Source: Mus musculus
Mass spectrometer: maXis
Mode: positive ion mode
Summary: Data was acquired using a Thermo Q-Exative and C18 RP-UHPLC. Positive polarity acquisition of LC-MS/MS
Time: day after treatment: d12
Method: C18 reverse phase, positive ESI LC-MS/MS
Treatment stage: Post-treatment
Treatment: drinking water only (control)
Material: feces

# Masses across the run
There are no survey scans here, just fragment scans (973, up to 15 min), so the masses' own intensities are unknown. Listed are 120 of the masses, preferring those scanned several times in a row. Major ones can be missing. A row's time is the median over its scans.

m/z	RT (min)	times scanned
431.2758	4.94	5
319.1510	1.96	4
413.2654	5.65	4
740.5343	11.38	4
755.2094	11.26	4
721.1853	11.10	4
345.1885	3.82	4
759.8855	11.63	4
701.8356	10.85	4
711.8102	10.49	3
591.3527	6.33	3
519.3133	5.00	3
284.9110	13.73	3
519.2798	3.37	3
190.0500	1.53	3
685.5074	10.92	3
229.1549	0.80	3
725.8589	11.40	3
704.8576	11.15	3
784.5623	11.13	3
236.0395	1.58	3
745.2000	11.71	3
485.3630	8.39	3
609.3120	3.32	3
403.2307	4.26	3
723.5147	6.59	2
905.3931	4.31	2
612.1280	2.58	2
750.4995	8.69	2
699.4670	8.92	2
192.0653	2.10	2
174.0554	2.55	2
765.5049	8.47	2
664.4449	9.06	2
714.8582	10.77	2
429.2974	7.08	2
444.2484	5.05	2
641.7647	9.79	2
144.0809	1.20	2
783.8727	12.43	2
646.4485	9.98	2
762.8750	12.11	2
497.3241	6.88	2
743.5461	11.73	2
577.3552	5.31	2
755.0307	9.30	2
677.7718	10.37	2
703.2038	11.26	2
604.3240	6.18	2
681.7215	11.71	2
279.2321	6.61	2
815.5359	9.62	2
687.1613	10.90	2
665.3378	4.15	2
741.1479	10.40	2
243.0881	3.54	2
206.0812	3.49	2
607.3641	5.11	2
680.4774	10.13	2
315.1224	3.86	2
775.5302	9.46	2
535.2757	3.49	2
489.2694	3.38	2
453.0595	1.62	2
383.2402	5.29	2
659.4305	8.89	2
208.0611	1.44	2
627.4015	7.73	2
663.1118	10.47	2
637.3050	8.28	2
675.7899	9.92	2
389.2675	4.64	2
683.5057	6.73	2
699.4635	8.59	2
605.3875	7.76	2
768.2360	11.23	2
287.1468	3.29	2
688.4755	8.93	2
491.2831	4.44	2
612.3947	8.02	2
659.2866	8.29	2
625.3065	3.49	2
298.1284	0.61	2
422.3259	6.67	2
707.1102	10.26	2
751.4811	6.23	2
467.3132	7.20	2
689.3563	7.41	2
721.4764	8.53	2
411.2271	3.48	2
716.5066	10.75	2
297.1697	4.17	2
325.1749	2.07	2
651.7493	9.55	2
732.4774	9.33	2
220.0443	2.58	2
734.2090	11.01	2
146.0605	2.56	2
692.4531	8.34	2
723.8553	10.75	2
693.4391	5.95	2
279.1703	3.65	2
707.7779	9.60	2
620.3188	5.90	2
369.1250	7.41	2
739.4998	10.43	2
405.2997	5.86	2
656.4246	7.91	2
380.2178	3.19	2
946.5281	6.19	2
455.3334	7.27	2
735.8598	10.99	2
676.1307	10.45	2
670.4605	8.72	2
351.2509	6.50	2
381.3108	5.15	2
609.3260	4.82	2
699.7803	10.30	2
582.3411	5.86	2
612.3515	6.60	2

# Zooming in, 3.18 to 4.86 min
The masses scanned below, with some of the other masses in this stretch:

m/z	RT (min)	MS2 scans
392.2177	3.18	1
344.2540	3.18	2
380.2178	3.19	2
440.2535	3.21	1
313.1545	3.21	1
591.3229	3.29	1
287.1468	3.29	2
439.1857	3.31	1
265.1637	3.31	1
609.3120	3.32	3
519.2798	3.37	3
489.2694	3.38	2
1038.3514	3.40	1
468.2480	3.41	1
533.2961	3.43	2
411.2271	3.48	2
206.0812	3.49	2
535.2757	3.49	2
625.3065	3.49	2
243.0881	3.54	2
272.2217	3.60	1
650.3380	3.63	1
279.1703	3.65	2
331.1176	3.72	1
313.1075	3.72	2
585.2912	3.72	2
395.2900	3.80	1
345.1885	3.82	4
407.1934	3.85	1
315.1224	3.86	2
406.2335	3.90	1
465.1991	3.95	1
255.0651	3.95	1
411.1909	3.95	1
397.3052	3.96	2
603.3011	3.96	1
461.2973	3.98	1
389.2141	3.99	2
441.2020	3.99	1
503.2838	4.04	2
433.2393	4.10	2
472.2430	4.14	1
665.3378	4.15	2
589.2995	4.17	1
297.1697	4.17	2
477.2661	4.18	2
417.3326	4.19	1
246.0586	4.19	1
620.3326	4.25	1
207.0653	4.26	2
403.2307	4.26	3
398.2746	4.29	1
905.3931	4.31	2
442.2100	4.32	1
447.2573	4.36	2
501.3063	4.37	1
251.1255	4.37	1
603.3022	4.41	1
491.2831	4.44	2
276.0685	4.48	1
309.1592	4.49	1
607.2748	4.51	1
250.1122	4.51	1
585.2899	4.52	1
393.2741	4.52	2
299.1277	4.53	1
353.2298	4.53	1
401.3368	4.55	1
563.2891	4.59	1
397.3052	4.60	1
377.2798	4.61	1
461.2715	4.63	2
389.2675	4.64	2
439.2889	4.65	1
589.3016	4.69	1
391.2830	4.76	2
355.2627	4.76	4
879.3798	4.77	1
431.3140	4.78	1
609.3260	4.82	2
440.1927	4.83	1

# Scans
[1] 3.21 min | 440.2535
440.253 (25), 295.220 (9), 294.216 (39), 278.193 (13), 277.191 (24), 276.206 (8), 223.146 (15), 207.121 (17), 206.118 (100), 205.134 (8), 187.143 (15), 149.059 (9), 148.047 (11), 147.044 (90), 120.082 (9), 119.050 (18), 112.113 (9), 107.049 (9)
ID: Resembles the [M+H]+ spectrum of Dicoumaroyl Spermidine (O=C(C=Cc1ccc(O)cc1)NCCCCNCCCNC(=O)C=Cc1ccc(O)cc1, m/z 438.2387); the precursor differs by +H2. Likely C25H33N3O4, observed as [M+H]+. The formula is firmer than the structure.
Peak formulas, by exact mass: 119.050 C8H7O+; 147.044 C9H7O2+; 149.059 C9H9O2+; 205.134 C12H17N2O+; 206.118 C12H16NO2+; 276.206 C16H26N3O+; 277.191 C16H25N2O2+; 294.216 C16H28N3O2+; 440.253 C25H34N3O4+ (precursor)

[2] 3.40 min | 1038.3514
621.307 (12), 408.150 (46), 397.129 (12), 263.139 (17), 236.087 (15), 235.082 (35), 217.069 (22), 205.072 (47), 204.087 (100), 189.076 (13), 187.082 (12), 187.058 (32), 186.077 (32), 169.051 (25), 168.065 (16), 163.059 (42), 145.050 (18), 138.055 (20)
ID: Fragments with one fitting formula: 145.050 C6H9O4+, 138.055 C7H8NO2+.

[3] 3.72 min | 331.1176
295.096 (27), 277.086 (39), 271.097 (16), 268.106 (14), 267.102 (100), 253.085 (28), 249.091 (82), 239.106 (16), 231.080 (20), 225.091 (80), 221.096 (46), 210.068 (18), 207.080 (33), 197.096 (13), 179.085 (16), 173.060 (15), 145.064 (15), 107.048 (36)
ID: Likely formula C18H18O6 ([M+H]+, ion C18H19O6+).
Peak formulas, by exact mass: 107.048 C7H7O+; 145.064 C10H9O+; 173.060 C11H9O2+; 179.085 C14H11+; 197.096 C14H13O+; 207.080 C15H11O+; 221.096 C16H13O+; 225.091 C15H13O2+; 231.080 C17H11O+; 239.106 C16H15O2+ loss of C2H4O4; 249.091 C17H13O2+; 253.085 C16H13O3+ loss of C2H6O3; 267.102 C17H15O3+ loss of CH2O2 + H2O; 271.097 C16H15O4+ loss of C2H4O2; 277.086 C18H13O3+ loss of 3 H2O; 295.096 C18H15O4+ loss of 2 H2O

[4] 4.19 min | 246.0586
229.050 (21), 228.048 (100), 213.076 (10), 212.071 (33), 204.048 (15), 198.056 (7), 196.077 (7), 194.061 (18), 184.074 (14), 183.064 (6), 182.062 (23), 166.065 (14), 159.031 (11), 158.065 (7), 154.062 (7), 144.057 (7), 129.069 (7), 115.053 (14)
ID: Likely formula C13H11NO2S ([M+H]+, ion C13H12NO2S+). A better scan would help confirm this.
Peak formulas, by exact mass: 129.069 C10H9+; 159.031 C9H5NO2+•; 166.065 C12H8N+ loss of CH4O2S; 196.077 C13H10NO+ loss of H2OS; 198.056 C12H8NO2+ loss of CH4S; 204.048 C11H10NOS+ loss of C2H2O; 212.071 C13H10NO2+ loss of H2S; 228.048 C13H10NOS+ loss of H2O

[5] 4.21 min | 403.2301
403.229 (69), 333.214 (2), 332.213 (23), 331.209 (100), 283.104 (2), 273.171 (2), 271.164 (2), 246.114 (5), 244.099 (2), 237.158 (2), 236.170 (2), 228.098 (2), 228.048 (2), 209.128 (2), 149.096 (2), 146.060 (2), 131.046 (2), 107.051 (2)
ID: Likely formula C18H36O8 ([M+Na]+, ion C18H36NaO8+). A better scan would help confirm this.
Ranked candidates for C18H36O8 [M+Na]+: CCC(C)COCCOCCOCCOCCOCCOCCC(=O)O: 22%; CC(O)COC(C)COC(C)COC(C)COC(C)COCCC(=O)O: 21%; CCCCCOCCOCCOCCOCCOCCOCCC(=O)O: 4%; none of these: 53%
Peak formulas, by exact mass: 331.209 C15H32NaO6+ loss of C3H4O2; 403.229 C18H36NaO8+ (precursor)

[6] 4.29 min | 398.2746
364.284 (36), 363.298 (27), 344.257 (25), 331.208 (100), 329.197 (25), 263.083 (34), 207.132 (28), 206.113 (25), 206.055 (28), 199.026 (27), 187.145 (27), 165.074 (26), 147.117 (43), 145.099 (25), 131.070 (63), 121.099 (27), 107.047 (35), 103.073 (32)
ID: Comes out with scan 5, and together they fit one molecule, C18H36O8, as [M+Na]+ there and [M+NH4]+ here. The ion is then C18H40NO8+.

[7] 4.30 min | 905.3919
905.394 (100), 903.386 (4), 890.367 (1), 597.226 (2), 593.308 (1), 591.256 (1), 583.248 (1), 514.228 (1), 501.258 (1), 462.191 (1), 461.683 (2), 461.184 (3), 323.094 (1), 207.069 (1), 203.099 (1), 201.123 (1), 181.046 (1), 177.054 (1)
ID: Tentative composition C49H54N8NaO8+. A better scan would help confirm this.
Peak formulas, by exact mass: 177.054 C10H9O3+; 201.123 C9H17N2O3+; 905.394 C49H54N8NaO8+ (precursor)

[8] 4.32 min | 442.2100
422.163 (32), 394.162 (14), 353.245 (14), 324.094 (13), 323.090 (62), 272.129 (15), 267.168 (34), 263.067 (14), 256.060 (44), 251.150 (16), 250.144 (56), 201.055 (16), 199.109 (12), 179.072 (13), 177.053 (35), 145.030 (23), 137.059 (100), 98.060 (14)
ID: Fragments with one fitting formula: 98.060 C5H8NO+.

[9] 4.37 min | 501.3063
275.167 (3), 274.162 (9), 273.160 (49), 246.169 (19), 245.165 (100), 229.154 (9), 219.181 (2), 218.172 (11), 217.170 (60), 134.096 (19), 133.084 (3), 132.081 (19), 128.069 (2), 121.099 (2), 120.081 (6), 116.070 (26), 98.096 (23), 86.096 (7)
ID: Fragments with one fitting formula: 134.096 C9H12N+, 132.081 C9H10N+, 120.081 C8H10N+, 116.070 C5H10NO2+, 98.096 C6H12N+, 86.096 C5H12N+. Tentative formulas, best first: C27H41N4O5+, score 0.15.

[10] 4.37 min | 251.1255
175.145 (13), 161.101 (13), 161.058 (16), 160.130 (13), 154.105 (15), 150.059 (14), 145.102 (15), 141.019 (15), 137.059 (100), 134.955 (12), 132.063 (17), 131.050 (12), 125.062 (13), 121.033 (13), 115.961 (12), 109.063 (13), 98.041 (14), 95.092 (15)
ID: Tentative composition C12H20NaO4+. A better scan would help confirm this. Some main peaks are unassigned, so the spectrum may be mixed.

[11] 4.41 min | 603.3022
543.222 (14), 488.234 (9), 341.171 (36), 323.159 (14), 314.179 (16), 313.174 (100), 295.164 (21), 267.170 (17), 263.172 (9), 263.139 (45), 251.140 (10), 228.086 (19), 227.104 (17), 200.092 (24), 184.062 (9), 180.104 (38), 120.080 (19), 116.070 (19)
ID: Likely formula C30H42N4O9 ([M+H]+, ion C30H43N4O9+). A better scan would help confirm this.
Peak formulas, by exact mass: 116.070 C5H10NO2+; 120.080 C8H10N+; 200.092 C9H14NO4+; 227.104 C13H13N3O+•; 228.086 C10H14NO5+; 251.140 C13H19N2O3+; 263.139 C14H19N2O3+; 263.172 C10H23N4O4+; 267.170 C14H23N2O3+; 295.164 C15H23N2O4+; 313.174 C15H25N2O5+; 323.159 C16H23N2O5+; 341.171 C16H25N2O6+; 543.222 C27H33N3O9+•

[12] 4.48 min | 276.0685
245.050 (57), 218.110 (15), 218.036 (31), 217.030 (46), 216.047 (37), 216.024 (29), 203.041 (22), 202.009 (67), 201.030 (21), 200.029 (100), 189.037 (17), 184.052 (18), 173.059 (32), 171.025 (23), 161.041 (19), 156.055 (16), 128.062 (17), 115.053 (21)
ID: Tentative composition C14H14NO3S+.
Peak formulas, by exact mass: 115.053 C9H7+; 128.062 C10H8+•; 161.041 C10H9S+; 173.059 C11H9O2+; 184.052 C12H8O2+•; 189.037 C11H9OS+ loss of C3H5NO2; 200.029 C12H8OS+•; 202.009 C11H6O2S+•; 216.024 C12H8O2S+•; 216.047 C12H10NOS+ loss of C2H4O2; 245.050 C13H11NO2S+•

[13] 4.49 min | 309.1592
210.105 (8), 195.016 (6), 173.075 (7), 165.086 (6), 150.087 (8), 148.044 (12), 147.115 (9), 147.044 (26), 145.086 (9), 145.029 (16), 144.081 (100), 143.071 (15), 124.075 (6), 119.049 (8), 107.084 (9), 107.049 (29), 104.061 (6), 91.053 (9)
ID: Likely formula C19H20N2O2 ([M+H]+, ion C19H21N2O2+).
Peak formulas, by exact mass: 107.049 C7H7O+; 119.049 C8H7O+; 124.075 C7H10NO+; 144.081 C10H10N+; 145.029 C9H5O2+; 147.044 C9H7O2+

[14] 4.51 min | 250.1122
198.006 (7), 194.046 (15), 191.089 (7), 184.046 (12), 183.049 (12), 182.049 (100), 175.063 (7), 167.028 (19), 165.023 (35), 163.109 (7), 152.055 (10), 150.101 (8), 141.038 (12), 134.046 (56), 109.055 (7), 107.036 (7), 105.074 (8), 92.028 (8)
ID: Likely formula C11H15N5S ([M+H]+, ion C11H16N5S+). A better scan would help confirm this.
Ranked candidates for C11H15N5S [M+H]+: N-(3-methylbut-2-enyl)-2-methylsulfanyl-7H-purin-6-amine, CSc1nc(NCC=C(C)C)c2[nH]cnc2n1: 25%; N-(3-methylbut-3-enyl)-2-methylsulfanyl-7H-purin-6-amine, C=C(C)CCNc1nc(SC)nc2nc[nH]c12: 3%; none of these: 72%
Peak formulas, by exact mass: 105.074 C5H13S+; 107.036 C4H3N4+; 134.046 C5H4N5+; 165.023 C6H5N4S+ loss of C5H11N; 182.049 C6H8N5S+ loss of C5H8

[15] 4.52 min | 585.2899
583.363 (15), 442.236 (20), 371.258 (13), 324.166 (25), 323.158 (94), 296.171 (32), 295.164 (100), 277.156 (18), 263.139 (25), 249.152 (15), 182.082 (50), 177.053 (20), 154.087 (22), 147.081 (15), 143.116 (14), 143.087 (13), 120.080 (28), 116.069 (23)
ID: Tentative composition C30H41N4O8+. A better scan would help confirm this.
Peak formulas, by exact mass: 154.087 C8H12NO2+; 177.053 C8H7N3O2+•; 182.082 C9H12NO3+; 249.152 C18H19N+•; 263.139 C14H19N2O3+; 277.156 C18H19N3+•; 295.164 C15H23N2O4+; 324.166 C13H26NO8+; 371.258 C24H35O3+

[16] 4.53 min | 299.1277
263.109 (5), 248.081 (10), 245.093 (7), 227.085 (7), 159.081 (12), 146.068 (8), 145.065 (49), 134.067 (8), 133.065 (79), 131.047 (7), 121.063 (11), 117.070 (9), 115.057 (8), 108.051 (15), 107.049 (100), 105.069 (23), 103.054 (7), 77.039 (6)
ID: [M+H]+ of C18H18O4, probably Enterolactone, O=C1OCC(Cc2cccc(O)c2)C1Cc1cccc(O)c1.
Ranked candidates for C18H18O4 [M+H]+: Enterolactone, O=C1OCC(Cc2cccc(O)c2)C1Cc1cccc(O)c1: 85%; none of these: 15%
Peak formulas, by exact mass: 77.039 C6H5+ phenyl; 103.054 C8H7+; 105.069 C8H9+; 107.049 C7H7O+; 117.070 C9H9+; 133.065 C9H9O+; 145.065 C10H9O+; 159.081 C11H11O+; 227.085 C18H11+

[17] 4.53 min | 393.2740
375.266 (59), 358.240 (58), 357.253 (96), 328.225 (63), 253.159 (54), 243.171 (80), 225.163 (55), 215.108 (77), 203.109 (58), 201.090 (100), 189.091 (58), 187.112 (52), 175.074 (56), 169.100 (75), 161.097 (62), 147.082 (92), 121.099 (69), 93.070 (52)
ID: Tentative composition C22H37N2O4+. A better scan would help confirm this.

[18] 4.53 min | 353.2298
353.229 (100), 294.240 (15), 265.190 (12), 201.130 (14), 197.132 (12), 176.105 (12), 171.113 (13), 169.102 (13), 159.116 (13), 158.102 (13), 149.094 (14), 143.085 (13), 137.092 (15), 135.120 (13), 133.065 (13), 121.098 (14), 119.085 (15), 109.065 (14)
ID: Tentative composition C18H34NaO5+. This ion alone may not settle the call.

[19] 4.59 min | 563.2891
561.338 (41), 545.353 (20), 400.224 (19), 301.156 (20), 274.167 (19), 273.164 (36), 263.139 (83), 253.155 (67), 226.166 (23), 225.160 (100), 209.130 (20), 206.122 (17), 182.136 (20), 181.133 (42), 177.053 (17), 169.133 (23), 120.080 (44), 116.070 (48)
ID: Tentative composition C28H43N4O6S+.
Peak formulas, by exact mass: 116.070 C5H10NO2+; 120.080 C8H10N+; 169.133 C9H17N2O+; 177.053 C8H7N3O2+•; 181.133 C10H17N2O+; 206.122 C9H20NO2S+; 225.160 C12H21N2O2+; 253.155 C13H21N2O3+; 263.139 C14H19N2O3+; 274.167 C16H22N2O2+•; 301.156 C20H19N3+•; 400.224 C22H30N3O4+

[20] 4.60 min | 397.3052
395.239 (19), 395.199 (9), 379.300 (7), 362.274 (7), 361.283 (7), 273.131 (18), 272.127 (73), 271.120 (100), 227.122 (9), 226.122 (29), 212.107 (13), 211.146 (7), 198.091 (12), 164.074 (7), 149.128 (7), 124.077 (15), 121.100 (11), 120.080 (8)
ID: Tentative composition C22H41N2O4+. The call may need more than this one scan. Some main peaks are unassigned, so the spectrum may be mixed.

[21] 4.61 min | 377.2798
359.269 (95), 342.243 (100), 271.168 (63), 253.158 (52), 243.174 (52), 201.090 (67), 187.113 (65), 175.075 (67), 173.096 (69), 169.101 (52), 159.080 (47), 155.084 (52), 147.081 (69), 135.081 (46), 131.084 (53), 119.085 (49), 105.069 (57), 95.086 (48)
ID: Tentative composition C22H37N2O3+.
Peak formulas, by exact mass: 95.086 C7H11+; 119.085 C9H11+; 135.081 C9H11O+; 147.081 C10H11O+; 159.080 C11H11O+; 169.101 C13H13+; 173.096 C12H13O+; 175.075 C11H11O2+; 201.090 C13H13O2+; 243.174 C17H23O+; 342.243 C22H32NO2+ loss of H2O + NH3; 359.269 C22H35N2O2+ loss of H2O

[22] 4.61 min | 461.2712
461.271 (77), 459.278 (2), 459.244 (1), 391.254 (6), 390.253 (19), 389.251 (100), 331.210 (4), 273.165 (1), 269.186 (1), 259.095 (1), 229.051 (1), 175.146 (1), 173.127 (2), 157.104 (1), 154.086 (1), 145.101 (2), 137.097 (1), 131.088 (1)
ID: Likely formula C21H42O9 ([M+Na]+, ion C21H42NaO9+).
Ranked candidates for C21H42O9 [M+Na]+: CC(O)COC(C)COC(C)COC(C)COC(C)COC(C)COCCC(=O)O: 24%; CC(O)COC(C)COC(C)COC(C)COC(C)COC(C)COC(C)C(=O)O (in silico): 11%; none of these: 65%
Peak formulas, by exact mass: 331.210 C17H31O6+; 461.271 C21H42NaO9+ (precursor)

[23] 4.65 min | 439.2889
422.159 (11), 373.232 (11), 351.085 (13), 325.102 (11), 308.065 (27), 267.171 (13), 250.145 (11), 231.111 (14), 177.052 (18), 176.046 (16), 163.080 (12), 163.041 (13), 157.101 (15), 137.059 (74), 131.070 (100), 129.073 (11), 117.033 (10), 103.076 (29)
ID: Appears at about the same time as scan 22, and together they fit one molecule, C21H42O9, as [M+Na]+ there and [M+H]+ here. So this ion is probably C21H43O9+.
Peak formulas, by exact mass: 103.076 C5H11O2+; 117.033 C8H5O+; 131.070 C6H11O3+; 137.059 C8H9O2+; 157.101 C12H13+; 176.046 C10H8O3+•

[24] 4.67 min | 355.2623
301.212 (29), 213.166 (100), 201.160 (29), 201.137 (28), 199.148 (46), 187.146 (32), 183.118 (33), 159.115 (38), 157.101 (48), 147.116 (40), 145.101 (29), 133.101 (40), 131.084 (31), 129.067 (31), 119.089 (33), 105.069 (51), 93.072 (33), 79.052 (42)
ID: Composition C24H35O2+; not identified further. May be an in-source fragment.

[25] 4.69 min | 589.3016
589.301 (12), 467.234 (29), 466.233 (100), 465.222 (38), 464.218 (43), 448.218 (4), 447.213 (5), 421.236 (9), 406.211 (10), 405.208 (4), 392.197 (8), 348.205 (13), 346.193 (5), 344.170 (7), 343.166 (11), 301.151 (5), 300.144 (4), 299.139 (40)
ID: Likely formula C33H40N4O6 ([M+H]+, ion C33H41N4O6+). Likely class: Tetrapyrroles and derivatives.
Ranked candidates for C33H40N4O6 [M+H]+: CC=C1C(=CC2=NC(=Cc3[nH]c(CC4NC(=O)C(CC)=C4C)c(C)c3CCC(=O)O)C(CCC(=O)O)=C2C)NC(=O)C1C (in silico): 13%; none of these: 87%
Peak formulas, by exact mass: 299.139 C17H19N2O3+; 301.151 C12H21N4O5+; 343.166 C19H23N2O4+; 348.205 C22H26N3O+; 392.197 C23H26N3O3+; 406.211 C24H28N3O3+; 464.218 C26H30N3O5+; 466.233 C26H32N3O5+; 589.301 C33H41N4O6+ (precursor)

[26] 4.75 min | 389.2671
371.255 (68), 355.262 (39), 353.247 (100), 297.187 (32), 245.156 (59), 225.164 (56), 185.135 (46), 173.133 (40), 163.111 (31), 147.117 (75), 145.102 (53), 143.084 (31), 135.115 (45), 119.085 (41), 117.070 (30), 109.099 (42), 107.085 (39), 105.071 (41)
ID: Likely formula C24H36O4 ([M+H]+, ion C24H37O4+).

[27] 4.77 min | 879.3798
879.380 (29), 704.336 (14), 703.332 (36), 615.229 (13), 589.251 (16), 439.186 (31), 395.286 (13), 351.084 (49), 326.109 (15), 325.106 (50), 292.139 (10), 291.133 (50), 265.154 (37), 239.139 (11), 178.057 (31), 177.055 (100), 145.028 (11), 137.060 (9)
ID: Likely formula C48H54N4O12 ([M+H]+, ion C48H55N4O12+).
Ranked candidates for C48H54N4O12 [M+H]+: COc1cc(C=CC(=O)NCCCCNC(=O)C=Cc2cc(OC)c3c(c2)C(C(=O)NCCCCNC(=O)C=Cc2ccc(O)c(OC)c2)C(c2ccc(O)c(OC)c2)O3)ccc1O (in silico): 12%; none of these: 88%
Peak formulas, by exact mass: 137.060 C8H9O2+; 145.028 C9H5O2+; 177.055 C10H9O3+; 239.139 C12H19N2O3+; 265.154 C14H21N2O3+; 291.133 C15H19N2O4+; 325.106 C19H17O5+; 395.286 C17H39N4O6+; 439.186 C24H27N2O6+; 589.251 C28H37N4O10+; 615.229 C29H35N4O11+; 703.332 C38H47N4O9+; 879.380 C48H55N4O12+ (precursor)

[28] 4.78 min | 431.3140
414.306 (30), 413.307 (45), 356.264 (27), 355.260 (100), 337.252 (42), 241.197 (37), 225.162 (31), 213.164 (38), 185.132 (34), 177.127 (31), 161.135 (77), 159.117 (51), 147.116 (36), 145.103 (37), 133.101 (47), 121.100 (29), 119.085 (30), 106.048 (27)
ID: Composition C27H43O4+; not identified further. A better scan would help confirm this.
Peak formulas, by exact mass: 119.085 C9H11+; 121.100 C9H13+; 133.101 C10H13+; 147.116 C11H15+; 159.117 C12H15+; 177.127 C12H17O+; 185.132 C14H17+; 213.164 C16H21+; 337.252 C24H33O+; 413.307 C27H41O3+ loss of H2O

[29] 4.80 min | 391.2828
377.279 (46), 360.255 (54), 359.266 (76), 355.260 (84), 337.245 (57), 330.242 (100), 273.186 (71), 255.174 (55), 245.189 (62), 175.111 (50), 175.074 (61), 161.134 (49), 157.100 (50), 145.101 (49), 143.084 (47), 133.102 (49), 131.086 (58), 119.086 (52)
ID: Composition C24H39O4+; not identified further. A better scan would help confirm this.

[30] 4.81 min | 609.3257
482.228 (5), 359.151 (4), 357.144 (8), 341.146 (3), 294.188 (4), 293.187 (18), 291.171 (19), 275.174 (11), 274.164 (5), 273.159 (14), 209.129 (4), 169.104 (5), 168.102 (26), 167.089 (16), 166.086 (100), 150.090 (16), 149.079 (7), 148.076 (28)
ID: Likely formula C33H44N4O7 ([M+H]+, ion C33H45N4O7+). Likely class: Tetrapyrroles and derivatives.
Ranked candidates for C33H44N4O7 [M+H]+: CCC1=C(C)C(Cc2[nH]c(Cc3[nH]c(CC4NC(=O)C(C)=C4CCO)c(C)c3CCC(=O)O)c(CCC(=O)O)c2C)NC1=O: 10%; none of these: 90%
Peak formulas, by exact mass: 148.076 C9H10NO+; 150.090 C9H12NO+; 166.086 C9H12NO2+; 168.102 C9H14NO2+; 209.129 C11H17N2O2+; 273.159 C16H21N2O2+; 291.171 C16H23N2O3+; 293.187 C16H25N2O3+; 357.144 C19H21N2O5+; 359.151 C21H19N4O2+; 482.228 C26H32N3O6+

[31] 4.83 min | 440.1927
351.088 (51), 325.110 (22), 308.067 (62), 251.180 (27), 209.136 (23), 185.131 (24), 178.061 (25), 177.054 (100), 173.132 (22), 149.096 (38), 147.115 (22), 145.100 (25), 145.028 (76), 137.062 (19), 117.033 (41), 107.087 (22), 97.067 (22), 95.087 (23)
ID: Fragments with one fitting formula: 173.132 C13H17+, 149.096 C10H13O+. Tentative formulas, best first: C20H31N3O6P+, score 0.10.

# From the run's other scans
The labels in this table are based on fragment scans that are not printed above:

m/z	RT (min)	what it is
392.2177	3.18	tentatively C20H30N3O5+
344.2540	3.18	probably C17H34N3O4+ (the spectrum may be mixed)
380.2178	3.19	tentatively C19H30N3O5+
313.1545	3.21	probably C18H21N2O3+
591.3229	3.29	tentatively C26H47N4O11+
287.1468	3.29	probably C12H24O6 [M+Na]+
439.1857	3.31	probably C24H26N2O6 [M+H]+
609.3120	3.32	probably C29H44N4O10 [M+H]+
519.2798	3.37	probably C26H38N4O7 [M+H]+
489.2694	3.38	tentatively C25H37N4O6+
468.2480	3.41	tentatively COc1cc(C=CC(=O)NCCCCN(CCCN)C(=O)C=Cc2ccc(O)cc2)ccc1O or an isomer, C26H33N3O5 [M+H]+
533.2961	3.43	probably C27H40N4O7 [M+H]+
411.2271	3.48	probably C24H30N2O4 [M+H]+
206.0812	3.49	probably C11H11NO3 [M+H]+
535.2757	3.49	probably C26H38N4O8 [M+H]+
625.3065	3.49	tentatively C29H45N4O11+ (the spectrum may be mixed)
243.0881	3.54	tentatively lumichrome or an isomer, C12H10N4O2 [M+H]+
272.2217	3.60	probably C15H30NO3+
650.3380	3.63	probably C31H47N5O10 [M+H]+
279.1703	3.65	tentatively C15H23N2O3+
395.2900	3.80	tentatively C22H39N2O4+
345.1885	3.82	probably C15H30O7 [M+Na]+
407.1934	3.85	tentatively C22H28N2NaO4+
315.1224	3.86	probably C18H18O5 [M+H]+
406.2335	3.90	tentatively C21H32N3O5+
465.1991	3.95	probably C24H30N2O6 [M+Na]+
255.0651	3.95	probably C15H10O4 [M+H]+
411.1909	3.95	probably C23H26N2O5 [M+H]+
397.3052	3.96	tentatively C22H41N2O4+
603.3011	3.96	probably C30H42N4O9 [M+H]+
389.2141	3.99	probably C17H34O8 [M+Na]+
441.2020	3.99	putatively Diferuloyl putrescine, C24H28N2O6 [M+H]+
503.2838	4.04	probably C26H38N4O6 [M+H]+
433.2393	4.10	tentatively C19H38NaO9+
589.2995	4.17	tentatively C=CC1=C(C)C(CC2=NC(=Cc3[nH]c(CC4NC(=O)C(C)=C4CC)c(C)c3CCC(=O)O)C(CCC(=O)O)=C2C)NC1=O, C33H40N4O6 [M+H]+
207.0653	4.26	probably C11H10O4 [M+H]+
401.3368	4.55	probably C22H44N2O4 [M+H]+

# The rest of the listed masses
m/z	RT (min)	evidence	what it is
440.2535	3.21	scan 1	probably C25H33N3O4 [M+H]+
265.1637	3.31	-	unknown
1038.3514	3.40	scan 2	unknown
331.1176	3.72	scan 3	probably C18H18O6 [M+H]+
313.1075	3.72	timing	probably [M+H-H2O]+ of the molecule that gives 331.1176 (C18H18O6)
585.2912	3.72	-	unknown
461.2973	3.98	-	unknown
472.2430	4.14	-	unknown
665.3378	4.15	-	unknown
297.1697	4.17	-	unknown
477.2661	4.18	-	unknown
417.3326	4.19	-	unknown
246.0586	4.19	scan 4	probably C13H11NO2S [M+H]+
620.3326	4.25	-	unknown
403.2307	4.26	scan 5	probably C18H36O8 [M+Na]+
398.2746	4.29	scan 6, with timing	probably [M+NH4]+ of the molecule that gives 403.2307 (C18H36O8)
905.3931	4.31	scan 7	tentatively C49H54N8NaO8+
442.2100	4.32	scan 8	unknown
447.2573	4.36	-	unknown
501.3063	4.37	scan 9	unknown
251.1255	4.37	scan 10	tentatively C12H20NaO4+ (the spectrum may be mixed)
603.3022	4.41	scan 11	probably C30H42N4O9 [M+H]+
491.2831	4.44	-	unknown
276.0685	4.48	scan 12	tentatively C14H14NO3S+
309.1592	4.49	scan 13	probably C19H20N2O2 [M+H]+
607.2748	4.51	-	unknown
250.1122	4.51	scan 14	probably C11H15N5S [M+H]+
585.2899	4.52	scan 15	tentatively C30H41N4O8+
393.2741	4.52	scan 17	tentatively C22H37N2O4+
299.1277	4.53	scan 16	likely Enterolactone, C18H18O4 [M+H]+
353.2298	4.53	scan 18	tentatively C18H34NaO5+
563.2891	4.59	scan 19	tentatively C28H43N4O6S+
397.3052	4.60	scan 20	tentatively C22H41N2O4+ (the spectrum may be mixed)
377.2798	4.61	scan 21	tentatively C22H37N2O3+
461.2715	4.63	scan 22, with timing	probably [M+Na]+ of the molecule that gives 439.2889 (C21H42O9)
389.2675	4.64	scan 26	probably C24H36O4 [M+H]+
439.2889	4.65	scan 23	probably C21H42O9 [M+H]+
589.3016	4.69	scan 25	probably C33H40N4O6 [M+H]+
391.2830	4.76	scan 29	probably C24H39O4+
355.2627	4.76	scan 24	probably C24H35O2+
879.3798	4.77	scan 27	probably C48H54N4O12 [M+H]+
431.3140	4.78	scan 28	probably C27H43O4+
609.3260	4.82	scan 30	probably C33H44N4O7 [M+H]+
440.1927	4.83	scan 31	unknown

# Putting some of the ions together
- At 3.72 min, 2 masses probably come from one molecule, C18H18O6: 331.1176 [M+H]+ and 313.1075 [M+H-H2O]+.
- At 4.26 min, 2 masses probably come from one molecule, C18H36O8: 403.2307 [M+Na]+ and 398.2746 [M+NH4]+.
- At 4.65 min, 2 masses probably come from one molecule, C21H42O9: 439.2889 [M+H]+ and 461.2715 [M+Na]+.